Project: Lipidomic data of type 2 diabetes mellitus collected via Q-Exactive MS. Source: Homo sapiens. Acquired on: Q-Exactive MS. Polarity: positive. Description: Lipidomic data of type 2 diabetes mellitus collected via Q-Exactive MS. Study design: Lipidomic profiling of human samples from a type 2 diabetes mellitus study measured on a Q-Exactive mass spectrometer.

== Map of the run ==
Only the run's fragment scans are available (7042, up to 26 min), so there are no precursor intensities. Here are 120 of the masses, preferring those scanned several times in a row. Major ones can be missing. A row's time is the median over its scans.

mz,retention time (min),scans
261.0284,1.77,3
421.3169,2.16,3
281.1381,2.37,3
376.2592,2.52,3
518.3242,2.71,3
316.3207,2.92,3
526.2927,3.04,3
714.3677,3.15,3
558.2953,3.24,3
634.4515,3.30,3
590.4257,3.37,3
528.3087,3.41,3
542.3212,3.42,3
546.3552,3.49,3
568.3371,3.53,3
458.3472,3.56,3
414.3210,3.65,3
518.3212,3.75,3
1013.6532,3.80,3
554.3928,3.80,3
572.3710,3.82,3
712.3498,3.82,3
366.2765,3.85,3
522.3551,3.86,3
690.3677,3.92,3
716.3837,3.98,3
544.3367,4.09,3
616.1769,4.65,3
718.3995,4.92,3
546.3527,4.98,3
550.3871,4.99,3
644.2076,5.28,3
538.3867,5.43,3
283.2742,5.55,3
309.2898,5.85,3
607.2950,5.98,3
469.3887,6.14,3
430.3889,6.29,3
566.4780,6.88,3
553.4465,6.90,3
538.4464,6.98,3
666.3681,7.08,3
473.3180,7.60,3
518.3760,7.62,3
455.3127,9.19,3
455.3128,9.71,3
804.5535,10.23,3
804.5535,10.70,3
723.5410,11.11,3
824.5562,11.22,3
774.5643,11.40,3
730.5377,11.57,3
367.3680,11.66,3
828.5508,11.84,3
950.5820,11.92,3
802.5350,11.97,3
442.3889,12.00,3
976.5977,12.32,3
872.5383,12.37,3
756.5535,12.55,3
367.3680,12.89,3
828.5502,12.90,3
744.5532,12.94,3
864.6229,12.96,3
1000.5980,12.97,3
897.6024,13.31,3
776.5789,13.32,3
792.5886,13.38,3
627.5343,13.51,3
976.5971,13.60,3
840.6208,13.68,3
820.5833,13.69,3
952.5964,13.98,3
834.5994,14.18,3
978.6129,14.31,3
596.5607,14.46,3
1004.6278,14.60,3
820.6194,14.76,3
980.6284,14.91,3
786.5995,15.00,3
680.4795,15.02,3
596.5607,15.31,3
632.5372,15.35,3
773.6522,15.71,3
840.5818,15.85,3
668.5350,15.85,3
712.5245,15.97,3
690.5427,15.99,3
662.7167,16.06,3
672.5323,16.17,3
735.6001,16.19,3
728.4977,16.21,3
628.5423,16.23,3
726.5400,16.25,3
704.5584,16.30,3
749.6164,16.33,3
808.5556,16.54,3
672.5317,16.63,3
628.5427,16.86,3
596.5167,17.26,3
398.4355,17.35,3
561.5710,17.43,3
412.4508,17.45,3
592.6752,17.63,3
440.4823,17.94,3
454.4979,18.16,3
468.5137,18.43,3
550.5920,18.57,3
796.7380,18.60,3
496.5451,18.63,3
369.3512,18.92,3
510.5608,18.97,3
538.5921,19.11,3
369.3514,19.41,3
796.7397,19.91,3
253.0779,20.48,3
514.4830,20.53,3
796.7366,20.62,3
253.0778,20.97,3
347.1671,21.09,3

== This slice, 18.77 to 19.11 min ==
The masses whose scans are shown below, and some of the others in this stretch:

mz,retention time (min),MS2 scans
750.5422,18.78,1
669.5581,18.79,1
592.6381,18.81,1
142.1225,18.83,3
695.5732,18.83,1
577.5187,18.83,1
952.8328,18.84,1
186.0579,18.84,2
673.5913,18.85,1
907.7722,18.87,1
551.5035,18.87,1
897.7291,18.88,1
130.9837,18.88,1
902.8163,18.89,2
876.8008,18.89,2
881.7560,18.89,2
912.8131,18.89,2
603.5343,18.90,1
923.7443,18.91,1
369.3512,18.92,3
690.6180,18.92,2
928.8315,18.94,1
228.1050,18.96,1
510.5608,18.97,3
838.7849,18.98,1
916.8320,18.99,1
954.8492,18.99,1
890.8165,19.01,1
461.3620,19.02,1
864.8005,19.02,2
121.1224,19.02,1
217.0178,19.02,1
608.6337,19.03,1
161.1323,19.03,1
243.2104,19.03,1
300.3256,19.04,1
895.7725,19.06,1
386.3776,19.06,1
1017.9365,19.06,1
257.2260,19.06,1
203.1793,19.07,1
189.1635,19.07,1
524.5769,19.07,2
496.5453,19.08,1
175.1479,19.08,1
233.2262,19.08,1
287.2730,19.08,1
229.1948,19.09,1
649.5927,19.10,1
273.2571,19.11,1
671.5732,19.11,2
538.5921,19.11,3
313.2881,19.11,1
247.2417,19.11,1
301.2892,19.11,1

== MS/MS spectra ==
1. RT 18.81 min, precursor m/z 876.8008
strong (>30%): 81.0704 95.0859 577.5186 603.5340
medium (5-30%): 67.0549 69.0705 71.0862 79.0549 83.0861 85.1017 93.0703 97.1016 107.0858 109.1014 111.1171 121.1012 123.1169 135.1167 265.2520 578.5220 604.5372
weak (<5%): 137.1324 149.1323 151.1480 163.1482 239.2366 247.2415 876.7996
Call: triacylglycerol; TG 52:2; C55H102O6; [M+NH4]+.
Fragment ions: 67.0549 C5H7+; 69.0705 C5H9+; 71.0862 C5H11+; 79.0549 C6H7+; 81.0704 C6H9+; 83.0861 C6H11+; 85.1017 C6H13+; 93.0703 C7H9+; 95.0859 C7H11+; 97.1016 C7H13+; 107.0858 C8H11+; 109.1014 C8H13+; 111.1171 C8H15+; 121.1012 C9H13+; 123.1169 C9H15+; 135.1167 C10H15+; 149.1323 C11H17+; 577.5186 C37H69O4+; 876.7996 C55H106NO6+ precursor

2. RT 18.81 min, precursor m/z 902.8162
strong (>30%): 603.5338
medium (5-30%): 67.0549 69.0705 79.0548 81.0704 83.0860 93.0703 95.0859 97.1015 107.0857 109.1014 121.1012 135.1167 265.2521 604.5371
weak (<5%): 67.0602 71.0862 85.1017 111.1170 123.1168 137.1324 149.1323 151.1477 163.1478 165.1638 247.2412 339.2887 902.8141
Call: triacylglycerol; TG 54:3; C57H104O6; [M+NH4]+.
Fragment ions: 67.0549 C5H7+; 69.0705 C5H9+; 79.0548 C6H7+; 81.0704 C6H9+; 83.0860 C6H11+; 93.0703 C7H9+; 95.0859 C7H11+; 97.1015 C7H13+; 107.0857 C8H11+; 109.1014 C8H13+; 111.1170 C8H15+; 121.1012 C9H13+; 135.1167 C10H15+; 149.1323 C11H17+; 902.8141 C57H108NO6+ precursor

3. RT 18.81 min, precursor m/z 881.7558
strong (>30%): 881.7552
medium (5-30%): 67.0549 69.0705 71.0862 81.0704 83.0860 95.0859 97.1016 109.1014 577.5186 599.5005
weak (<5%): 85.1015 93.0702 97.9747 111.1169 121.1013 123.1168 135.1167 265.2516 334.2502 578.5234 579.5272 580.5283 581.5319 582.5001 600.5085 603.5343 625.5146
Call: Appears at about the same time as scan 1, and the two masses fit one molecule, C55H102O6, as [M+NH4]+ there and [M+Na]+ here. The ion is then C55H102NaO6+.
Fragment ions: 67.0549 C5H7+; 69.0705 C5H9+; 71.0862 C5H11+; 81.0704 C6H9+; 83.0860 C6H11+; 85.1015 C6H13+; 93.0702 C7H9+; 95.0859 C7H11+; 97.1016 C7H13+; 109.1014 C8H13+; 111.1169 C8H15+; 121.1013 C9H13+; 123.1168 C9H15+; 135.1167 C10H15+; 265.2516 C16H34NaO+; 334.2502 C21H34O3+•; 581.5319 C40H69O2+; 582.5001 C37H67NaO3+•; 599.5005 C37H68NaO4+; 881.7552 C55H102NaO6+ precursor

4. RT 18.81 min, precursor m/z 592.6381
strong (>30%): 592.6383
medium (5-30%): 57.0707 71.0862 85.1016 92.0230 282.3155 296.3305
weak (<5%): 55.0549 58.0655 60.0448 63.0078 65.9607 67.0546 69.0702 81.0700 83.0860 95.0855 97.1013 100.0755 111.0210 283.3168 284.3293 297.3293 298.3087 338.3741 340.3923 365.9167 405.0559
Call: Best ion formula, uncertain: C40H82NO+. (p = 0.68).
Fragment ions: 55.0549 C4H7+; 57.0707 C4H9+; 58.0655 C3H8N+; 60.0448 C2H6NO+; 69.0702 C5H9+; 71.0862 C5H11+; 81.0700 C6H9+; 83.0860 C6H11+; 85.1016 C6H13+; 95.0855 C7H11+; 100.0755 C5H10NO+; 282.3155 C19H40N+; 592.6383 C40H82NO+ precursor

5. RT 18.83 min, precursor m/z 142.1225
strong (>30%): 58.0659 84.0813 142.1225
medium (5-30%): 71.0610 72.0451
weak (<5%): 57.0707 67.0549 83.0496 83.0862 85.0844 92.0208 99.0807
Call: Likely formula C8H15NO ([M+H]+, ion C8H16NO+). (p = 0.72).
Fragment ions: 58.0659 C3H8N+ (loss of C5H8O); 72.0451 C3H6NO+ (loss of C5H10); 84.0813 C5H10N+ (loss of C3H6O); 142.1225 C8H16NO+ precursor

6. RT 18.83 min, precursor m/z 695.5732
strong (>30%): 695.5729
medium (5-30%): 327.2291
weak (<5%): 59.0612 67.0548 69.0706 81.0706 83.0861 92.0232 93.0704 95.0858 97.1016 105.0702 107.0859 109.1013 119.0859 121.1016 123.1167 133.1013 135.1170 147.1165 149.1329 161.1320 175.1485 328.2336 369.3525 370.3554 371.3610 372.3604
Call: Best ion formula, uncertain: C47H76NaO2+. (p = 0.89). Likely class: Steroids and steroid derivatives.
Fragment ions: 67.0548 C5H7+; 69.0706 C5H9+; 81.0706 C6H9+; 83.0861 C6H11+; 93.0704 C7H9+; 95.0858 C7H11+; 97.1016 C7H13+; 107.0859 C8H11+; 109.1013 C8H13+; 121.1016 C9H13+; 123.1167 C9H15+; 133.1013 C10H13+; 135.1170 C10H15+; 147.1165 C11H15+; 149.1329 C11H17+; 161.1320 C12H17+; 369.3525 C27H45+; 695.5729 C47H76NaO2+ precursor

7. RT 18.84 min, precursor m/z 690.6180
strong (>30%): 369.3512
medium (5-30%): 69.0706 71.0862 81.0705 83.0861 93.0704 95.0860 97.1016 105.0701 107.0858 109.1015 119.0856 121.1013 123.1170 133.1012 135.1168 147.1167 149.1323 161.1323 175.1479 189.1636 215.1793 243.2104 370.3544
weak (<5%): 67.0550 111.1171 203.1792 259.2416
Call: Level 3: CE 20:4 | C47H76O2 | [M+NH4]+.
Fragment ions: 69.0706 C5H9+; 71.0862 C5H11+; 81.0705 C6H9+; 83.0861 C6H11+; 93.0704 C7H9+; 95.0860 C7H11+; 97.1016 C7H13+; 105.0701 C8H9+; 107.0858 C8H11+; 109.1015 C8H13+; 111.1171 C8H15+; 119.0856 C9H11+; 121.1013 C9H13+; 123.1170 C9H15+; 133.1012 C10H13+; 135.1168 C10H15+; 147.1167 C11H15+; 149.1323 C11H17+; 161.1323 C12H17+; 175.1479 C13H19+; 189.1636 C14H21+; 203.1792 C15H23+; 215.1793 C16H23+; 243.2104 C18H27+; 369.3512 C27H45+

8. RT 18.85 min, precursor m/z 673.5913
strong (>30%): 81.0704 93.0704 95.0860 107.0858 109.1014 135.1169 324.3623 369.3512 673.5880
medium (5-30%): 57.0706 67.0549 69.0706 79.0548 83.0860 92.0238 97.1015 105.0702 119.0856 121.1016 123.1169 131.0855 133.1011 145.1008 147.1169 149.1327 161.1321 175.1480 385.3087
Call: Comes out with scan 7, and together they fit one molecule, C47H76O2, as [M+NH4]+ there and [M+H]+ here. From this scan alone: Low-mass fragments fit 149.1327 C11H17+, 147.1169 C11H15+, 135.1169 C10H15+, 133.1011 C10H13+, 131.0855 C10H11+, 123.1169 C9H15+, 121.1016 C9H13+, 119.0856 C9H11+, 109.1014 C8H13+, 107.0858 C8H11+, 105.0702 C8H9+, 97.1015 C7H13+, 95.0860 C7H11+, 93.0704 C7H9+, 83.0860 C6H11+, 81.0704 C6H9+, 79.0548 C6H7+, 69.0706 C5H9+, 67.0549 C5H7+. No confident formula. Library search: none.

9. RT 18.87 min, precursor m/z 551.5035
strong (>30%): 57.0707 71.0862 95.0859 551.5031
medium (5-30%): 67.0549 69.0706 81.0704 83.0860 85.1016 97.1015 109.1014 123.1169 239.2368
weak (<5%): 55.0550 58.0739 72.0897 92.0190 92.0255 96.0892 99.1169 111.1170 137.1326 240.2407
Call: Best ion formula, uncertain: C35H67O4+.
Fragment ions: 55.0550 C4H7+; 57.0707 C4H9+; 67.0549 C5H7+; 69.0706 C5H9+; 71.0862 C5H11+; 81.0704 C6H9+; 83.0860 C6H11+; 85.1016 C6H13+; 95.0859 C7H11+; 97.1015 C7H13+; 109.1014 C8H13+; 111.1170 C8H15+; 123.1169 C9H15+; 137.1326 C10H17+; 239.2368 C16H31O+; 551.5031 C35H67O4+ precursor

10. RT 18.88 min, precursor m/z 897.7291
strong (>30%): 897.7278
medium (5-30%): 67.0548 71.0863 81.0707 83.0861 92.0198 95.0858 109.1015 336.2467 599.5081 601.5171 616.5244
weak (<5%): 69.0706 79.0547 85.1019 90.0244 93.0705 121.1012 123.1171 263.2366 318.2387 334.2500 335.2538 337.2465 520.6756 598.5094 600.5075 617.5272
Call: Appears at about the same time as scan 1, and together they fit one molecule, C55H102O6, as [M+NH4]+ there and [M+K]+ here. So this ion is probably C55H102KO6+.
Fragment ions: 67.0548 C5H7+; 69.0706 C5H9+; 71.0863 C5H11+; 79.0547 C6H7+; 81.0707 C6H9+; 83.0861 C6H11+; 85.1019 C6H13+; 93.0705 C7H9+; 95.0858 C7H11+; 109.1015 C8H13+; 121.1012 C9H13+; 123.1171 C9H15+; 263.2366 C18H31O+; 334.2500 C21H34O3+•; 336.2467 C24H32O+•; 897.7278 C55H102KO6+ precursor

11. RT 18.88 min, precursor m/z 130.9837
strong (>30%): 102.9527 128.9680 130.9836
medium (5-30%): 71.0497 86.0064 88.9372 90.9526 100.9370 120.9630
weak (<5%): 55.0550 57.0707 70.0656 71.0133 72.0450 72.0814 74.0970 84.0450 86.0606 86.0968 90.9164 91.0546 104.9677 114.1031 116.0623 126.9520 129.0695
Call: Mass differences fit C2H4 to 102.9527, C3H6 to 88.9372. No confident formula. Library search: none.

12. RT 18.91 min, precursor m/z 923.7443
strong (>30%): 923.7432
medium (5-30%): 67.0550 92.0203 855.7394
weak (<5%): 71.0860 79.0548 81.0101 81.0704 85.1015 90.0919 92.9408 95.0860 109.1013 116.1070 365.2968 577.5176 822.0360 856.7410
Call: Comes out with scan 2, and together they fit one molecule, C57H104O6, as [M+NH4]+ there and [M+K]+ here. That would make the ion C57H104KO6+.

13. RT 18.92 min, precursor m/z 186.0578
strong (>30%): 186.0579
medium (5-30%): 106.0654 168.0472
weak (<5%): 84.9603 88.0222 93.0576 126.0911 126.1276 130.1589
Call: Best ion formula, uncertain: C8H12NO2S+. (p = 0.62).
Fragment ions: 88.0222 C3H6NS+ (loss of C5H6O2); 93.0576 C6H7N+•; 106.0654 C7H8N+ (loss of CH4O2S); 126.0911 C7H12NO+ (loss of COS); 168.0472 C8H10NOS+ (loss of H2O); 186.0579 C8H12NO2S+ precursor

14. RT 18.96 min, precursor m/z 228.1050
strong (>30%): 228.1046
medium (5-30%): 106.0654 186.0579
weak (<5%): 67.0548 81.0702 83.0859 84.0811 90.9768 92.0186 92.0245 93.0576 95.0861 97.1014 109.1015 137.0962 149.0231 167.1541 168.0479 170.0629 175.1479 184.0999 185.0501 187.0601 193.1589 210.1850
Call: Best ion formula, uncertain: C11H18NO2S+. The call may need more than this one scan. (p = 0.79).
Fragment ions: 83.0859 C6H11+; 95.0861 C7H11+; 106.0654 C7H8N+; 109.1015 C8H13+; 168.0479 C8H10NOS+ (loss of C3H8O); 170.0629 C8H12NOS+ (loss of C3H6O); 185.0501 C8H11NO2S+•; 186.0579 C8H12NO2S+ (loss of C3H6); 228.1046 C11H18NO2S+ precursor

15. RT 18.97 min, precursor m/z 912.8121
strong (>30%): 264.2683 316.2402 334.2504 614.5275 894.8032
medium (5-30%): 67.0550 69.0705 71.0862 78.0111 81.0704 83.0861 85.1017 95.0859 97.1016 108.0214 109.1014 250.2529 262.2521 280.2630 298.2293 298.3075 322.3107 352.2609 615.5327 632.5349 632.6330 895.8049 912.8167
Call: Mass differences fit H2O to 894.8032. Low-mass fragments fit 109.1014 C8H13+, 97.1016 C7H13+, 95.0859 C7H11+, 85.1017 C6H13+, 83.0861 C6H11+, 81.0704 C6H9+, 71.0862 C5H11+, 69.0705 C5H9+. No confident formula. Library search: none.

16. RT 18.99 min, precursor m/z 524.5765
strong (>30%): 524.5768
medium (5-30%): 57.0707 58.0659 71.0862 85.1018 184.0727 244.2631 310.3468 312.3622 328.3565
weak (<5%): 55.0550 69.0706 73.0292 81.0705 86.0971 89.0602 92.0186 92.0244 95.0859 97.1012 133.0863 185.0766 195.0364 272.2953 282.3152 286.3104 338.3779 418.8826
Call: Low-mass fragments fit 133.0863 C6H13O3+, 97.1012 C7H13+, 95.0859 C7H11+, 92.0244 C4H2N3+, 89.0602 C4H9O2+, 86.0971 C5H12N+, 85.1018 C6H13+, 81.0705 C6H9+, 71.0862 C5H11+, 69.0706 C5H9+. No confident formula. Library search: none.

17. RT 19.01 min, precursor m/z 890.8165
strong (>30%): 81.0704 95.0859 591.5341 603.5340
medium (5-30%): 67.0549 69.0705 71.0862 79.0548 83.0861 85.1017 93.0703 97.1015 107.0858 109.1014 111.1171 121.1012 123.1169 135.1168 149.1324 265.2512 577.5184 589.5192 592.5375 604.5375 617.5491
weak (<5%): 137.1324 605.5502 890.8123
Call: Lipid: TG 53:2 (C56H104O6, [M+NH4]+). Only the total of carbons and double bonds is known.
Fragment ions: 67.0549 C5H7+; 69.0705 C5H9+; 71.0862 C5H11+; 79.0548 C6H7+; 81.0704 C6H9+; 83.0861 C6H11+; 85.1017 C6H13+; 93.0703 C7H9+; 95.0859 C7H11+; 97.1015 C7H13+; 107.0858 C8H11+; 109.1014 C8H13+; 111.1171 C8H15+; 121.1012 C9H13+; 123.1169 C9H15+; 135.1168 C10H15+; 149.1324 C11H17+; 589.5192 C38H69O4+; 890.8123 C56H108NO6+ precursor

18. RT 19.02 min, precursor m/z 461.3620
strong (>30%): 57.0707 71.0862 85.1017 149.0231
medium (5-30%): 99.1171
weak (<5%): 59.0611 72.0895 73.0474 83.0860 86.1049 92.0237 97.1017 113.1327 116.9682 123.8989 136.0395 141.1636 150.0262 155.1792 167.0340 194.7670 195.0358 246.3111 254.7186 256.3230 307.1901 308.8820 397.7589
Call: [M+H]+ of C29H48O4; a weak lead is CC(C)CCCCCCCCOC(=O)c1ccccc1C(=O)OCCCCCCCC(C)C or something close to it. (p = 0.51). Likely class: Benzene and substituted derivatives.
Ranked candidates for C29H48O4 [M+H]+: CC(C)CCCCCCCCOC(=O)c1ccccc1C(=O)OCCCCCCCC(C)C: 0.16; 1-O-decyl 2-O-undecyl benzene-1,2-dicarboxylate, CCCCCCCCCCCOC(=O)c1ccccc1C(=O)OCCCCCCCCCC: 0.08; CC(C)CCCCCCCCCCOC(=O)c1ccccc1C(=O)OCCCCCC(C)C: 0.05; 1-O-decyl 2-O-(9-methyldecyl) benzene-1,2-dicarboxylate, CCCCCCCCCCOC(=O)c1ccccc1C(=O)OCCCCCCCCC(C)C: 0.04; 2-O-(8-methylnonyl) 1-O-undecyl benzene-1,2-dicarboxylate, CCCCCCCCCCCOC(=O)c1ccccc1C(=O)OCCCCCCCC(C)C: 0.03; something else: 0.64
Fragment ions: 57.0707 C4H9+; 71.0862 C5H11+; 85.1017 C6H13+; 99.1171 C7H15+; 141.1636 C10H21+; 149.0231 C8H5O3+

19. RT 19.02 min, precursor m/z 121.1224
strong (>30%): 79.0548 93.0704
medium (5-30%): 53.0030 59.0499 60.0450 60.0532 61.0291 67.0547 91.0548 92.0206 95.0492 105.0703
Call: No confident formula. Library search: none.

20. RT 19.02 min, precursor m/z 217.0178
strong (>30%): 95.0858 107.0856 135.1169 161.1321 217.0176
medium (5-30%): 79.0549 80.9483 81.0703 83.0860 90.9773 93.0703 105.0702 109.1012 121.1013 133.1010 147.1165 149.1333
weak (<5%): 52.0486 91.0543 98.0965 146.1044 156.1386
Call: Likely inorganic or metal-containing ion. A better scan would help confirm this. (p = 0.78)

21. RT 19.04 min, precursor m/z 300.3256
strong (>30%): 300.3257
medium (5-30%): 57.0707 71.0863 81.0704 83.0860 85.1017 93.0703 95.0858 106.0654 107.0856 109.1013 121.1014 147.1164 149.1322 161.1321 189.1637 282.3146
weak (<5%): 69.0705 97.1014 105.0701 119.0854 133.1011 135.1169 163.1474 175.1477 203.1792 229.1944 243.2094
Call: Ion formula C19H42NO+; adduct and structure open. Possibly formed in the source.

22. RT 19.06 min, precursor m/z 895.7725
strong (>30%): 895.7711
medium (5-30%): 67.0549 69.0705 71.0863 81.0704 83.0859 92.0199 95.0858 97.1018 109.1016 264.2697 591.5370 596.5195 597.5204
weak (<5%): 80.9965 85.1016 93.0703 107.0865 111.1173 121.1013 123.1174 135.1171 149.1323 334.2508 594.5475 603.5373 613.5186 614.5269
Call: Comes out with scan 17, and together they fit one molecule, C56H104O6, as [M+NH4]+ there and [M+Na]+ here. That would make the ion C56H104NaO6+.
Fragment ions: 67.0549 C5H7+; 69.0705 C5H9+; 71.0863 C5H11+; 80.9965 C4HO2+; 81.0704 C6H9+; 83.0859 C6H11+; 85.1016 C6H13+; 93.0703 C7H9+; 95.0858 C7H11+; 97.1018 C7H13+; 107.0865 C8H11+; 109.1016 C8H13+; 111.1173 C8H15+; 121.1013 C9H13+; 123.1174 C9H15+; 135.1171 C10H15+; 149.1323 C11H17+; 334.2508 C21H34O3+•; 591.5370 C38H71O4+; 603.5373 C39H71O4+; 895.7711 C56H104NaO6+ precursor

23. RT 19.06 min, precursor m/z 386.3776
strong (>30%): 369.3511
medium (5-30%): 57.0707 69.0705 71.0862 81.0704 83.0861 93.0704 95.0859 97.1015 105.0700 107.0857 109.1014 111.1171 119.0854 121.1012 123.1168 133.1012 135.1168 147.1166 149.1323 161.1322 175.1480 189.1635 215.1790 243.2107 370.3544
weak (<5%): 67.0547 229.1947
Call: Ion formula C27H48N+; adduct and structure open. (p = 1.00). Likely class: Steroids and steroid derivatives.
Fragment ions: 57.0707 C4H9+; 67.0547 C5H7+; 69.0705 C5H9+; 71.0862 C5H11+; 81.0704 C6H9+; 83.0861 C6H11+; 93.0704 C7H9+; 95.0859 C7H11+; 97.1015 C7H13+; 105.0700 C8H9+; 107.0857 C8H11+; 109.1014 C8H13+; 111.1171 C8H15+; 119.0854 C9H11+; 121.1012 C9H13+; 123.1168 C9H15+; 133.1012 C10H13+; 135.1168 C10H15+; 147.1166 C11H15+; 149.1323 C11H17+; 161.1322 C12H17+; 175.1480 C13H19+; 189.1635 C14H21+; 215.1790 C16H23+; 229.1947 C17H25+; 243.2107 C18H27+

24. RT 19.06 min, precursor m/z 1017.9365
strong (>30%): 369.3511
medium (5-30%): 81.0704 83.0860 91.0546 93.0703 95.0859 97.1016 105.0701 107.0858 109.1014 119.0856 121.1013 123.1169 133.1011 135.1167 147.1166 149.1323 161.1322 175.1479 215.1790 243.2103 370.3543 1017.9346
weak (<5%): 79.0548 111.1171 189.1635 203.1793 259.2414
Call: Low-mass fragments fit 149.1323 C11H17+, 135.1167 C10H15+, 133.1011 C10H13+, 123.1169 C9H15+, 121.1013 C9H13+, 119.0856 C9H11+, 109.1014 C8H13+, 107.0858 C8H11+, 105.0701 C8H9+, 97.1016 C7H13+, 95.0859 C7H11+, 93.0703 C7H9+, 91.0546 C7H7+, 83.0860 C6H11+, 81.0704 C6H9+. No confident formula. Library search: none.

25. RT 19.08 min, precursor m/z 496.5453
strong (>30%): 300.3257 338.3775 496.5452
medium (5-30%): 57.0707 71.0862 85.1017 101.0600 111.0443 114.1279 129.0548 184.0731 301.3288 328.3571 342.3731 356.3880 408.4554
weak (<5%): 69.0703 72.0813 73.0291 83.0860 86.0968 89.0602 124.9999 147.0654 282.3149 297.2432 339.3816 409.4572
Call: Ion formula C33H70NO+; adduct and structure open.

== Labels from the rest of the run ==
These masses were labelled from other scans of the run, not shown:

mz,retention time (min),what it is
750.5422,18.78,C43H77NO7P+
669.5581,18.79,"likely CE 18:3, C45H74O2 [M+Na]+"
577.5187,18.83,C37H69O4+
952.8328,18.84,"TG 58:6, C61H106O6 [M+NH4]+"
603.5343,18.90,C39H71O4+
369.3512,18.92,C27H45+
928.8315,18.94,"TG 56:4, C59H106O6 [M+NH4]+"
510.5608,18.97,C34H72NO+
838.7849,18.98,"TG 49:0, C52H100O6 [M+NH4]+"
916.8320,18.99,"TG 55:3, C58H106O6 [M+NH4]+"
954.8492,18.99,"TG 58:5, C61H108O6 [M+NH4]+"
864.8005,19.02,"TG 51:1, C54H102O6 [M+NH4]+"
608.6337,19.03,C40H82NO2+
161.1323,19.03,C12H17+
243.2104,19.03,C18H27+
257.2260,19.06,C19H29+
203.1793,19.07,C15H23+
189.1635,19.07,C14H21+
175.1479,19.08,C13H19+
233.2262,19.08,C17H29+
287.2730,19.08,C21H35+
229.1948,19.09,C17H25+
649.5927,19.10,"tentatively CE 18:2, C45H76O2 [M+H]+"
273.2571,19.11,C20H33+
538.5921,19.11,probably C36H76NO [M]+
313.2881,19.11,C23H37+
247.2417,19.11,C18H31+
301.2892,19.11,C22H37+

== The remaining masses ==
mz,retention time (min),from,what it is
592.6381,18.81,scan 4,tentatively C40H82NO+
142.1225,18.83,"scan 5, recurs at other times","probably C8H15NO [M+H]+ (perhaps background, or a peak's tail)"
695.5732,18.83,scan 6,tentatively C47H76NaO2+
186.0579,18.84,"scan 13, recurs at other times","tentatively C8H12NO2S+ (perhaps background, or a peak's tail)"
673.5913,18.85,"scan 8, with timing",probably [M+H]+ of the molecule that gives 690.6180 (CE 20:4)
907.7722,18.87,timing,probably [M+Na]+ of the molecule that gives 902.8163 (TG 54:3)
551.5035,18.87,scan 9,tentatively C35H67O4+
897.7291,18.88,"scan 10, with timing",probably [M+K]+ of the molecule that gives 876.8008 (TG 52:2)
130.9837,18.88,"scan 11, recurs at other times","no label (perhaps background, or a peak's tail)"
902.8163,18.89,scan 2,"TG 54:3, C57H104O6 [M+NH4]+"
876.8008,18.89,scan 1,"TG 52:2, C55H102O6 [M+NH4]+"
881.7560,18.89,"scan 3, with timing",probably [M+Na]+ of the molecule that gives 876.8008 (TG 52:2)
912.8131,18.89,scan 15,no label
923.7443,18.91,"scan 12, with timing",probably [M+K]+ of the molecule that gives 902.8163 (TG 54:3)
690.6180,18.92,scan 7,"CE 20:4, C47H76O2 [M+NH4]+"
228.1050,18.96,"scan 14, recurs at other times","tentatively C11H18NO2S+ (perhaps background, or a peak's tail)"
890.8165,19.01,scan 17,"TG 53:2, C56H104O6 [M+NH4]+"
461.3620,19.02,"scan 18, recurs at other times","tentatively CC(C)CCCCCCCCOC(=O)c1ccccc1C(=O)OCCCCCCCC(C)C or an isomer, C29H48O4 [M+H]+, usually a lab contaminant (perhaps background, or a peak's tail)"
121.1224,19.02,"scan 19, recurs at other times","no label (perhaps background, or a peak's tail)"
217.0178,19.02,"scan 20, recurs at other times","probably an inorganic or metal-containing ion (perhaps background, or a peak's tail)"
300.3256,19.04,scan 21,probably C19H42NO+
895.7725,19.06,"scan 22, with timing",probably [M+Na]+ of the molecule that gives 890.8165 (TG 53:2)
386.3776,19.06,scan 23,C27H48N+
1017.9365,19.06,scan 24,no label
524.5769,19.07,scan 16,no label
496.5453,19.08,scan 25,probably C33H70NO+
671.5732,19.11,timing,probably [M+Na]+ of the molecule that gives 649.5927 (tentatively CE 18:2)

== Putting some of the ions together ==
- At 18.89 min, 3 masses probably come from one molecule, TG 54:3 (C57H104O6): 902.8163 [M+NH4]+, 907.7722 [M+Na]+ and 923.7443 [M+K]+.
- At 18.89 min, 3 masses probably come from one molecule, TG 52:2 (C55H102O6): 876.8008 [M+NH4]+, 881.7560 [M+Na]+ and 897.7291 [M+K]+.
- At 18.92 min, 2 masses probably come from one molecule, CE 20:4 (C47H76O2): 690.6180 [M+NH4]+ and 673.5913 [M+H]+.
- At 19.01 min, 2 masses probably come from one molecule, TG 53:2 (C56H104O6): 890.8165 [M+NH4]+ and 895.7725 [M+Na]+.
- At 19.10 min, 2 masses probably come from one molecule, tentatively CE 18:2 (C45H76O2): 649.5927 [M+H]+ and 671.5732 [M+Na]+.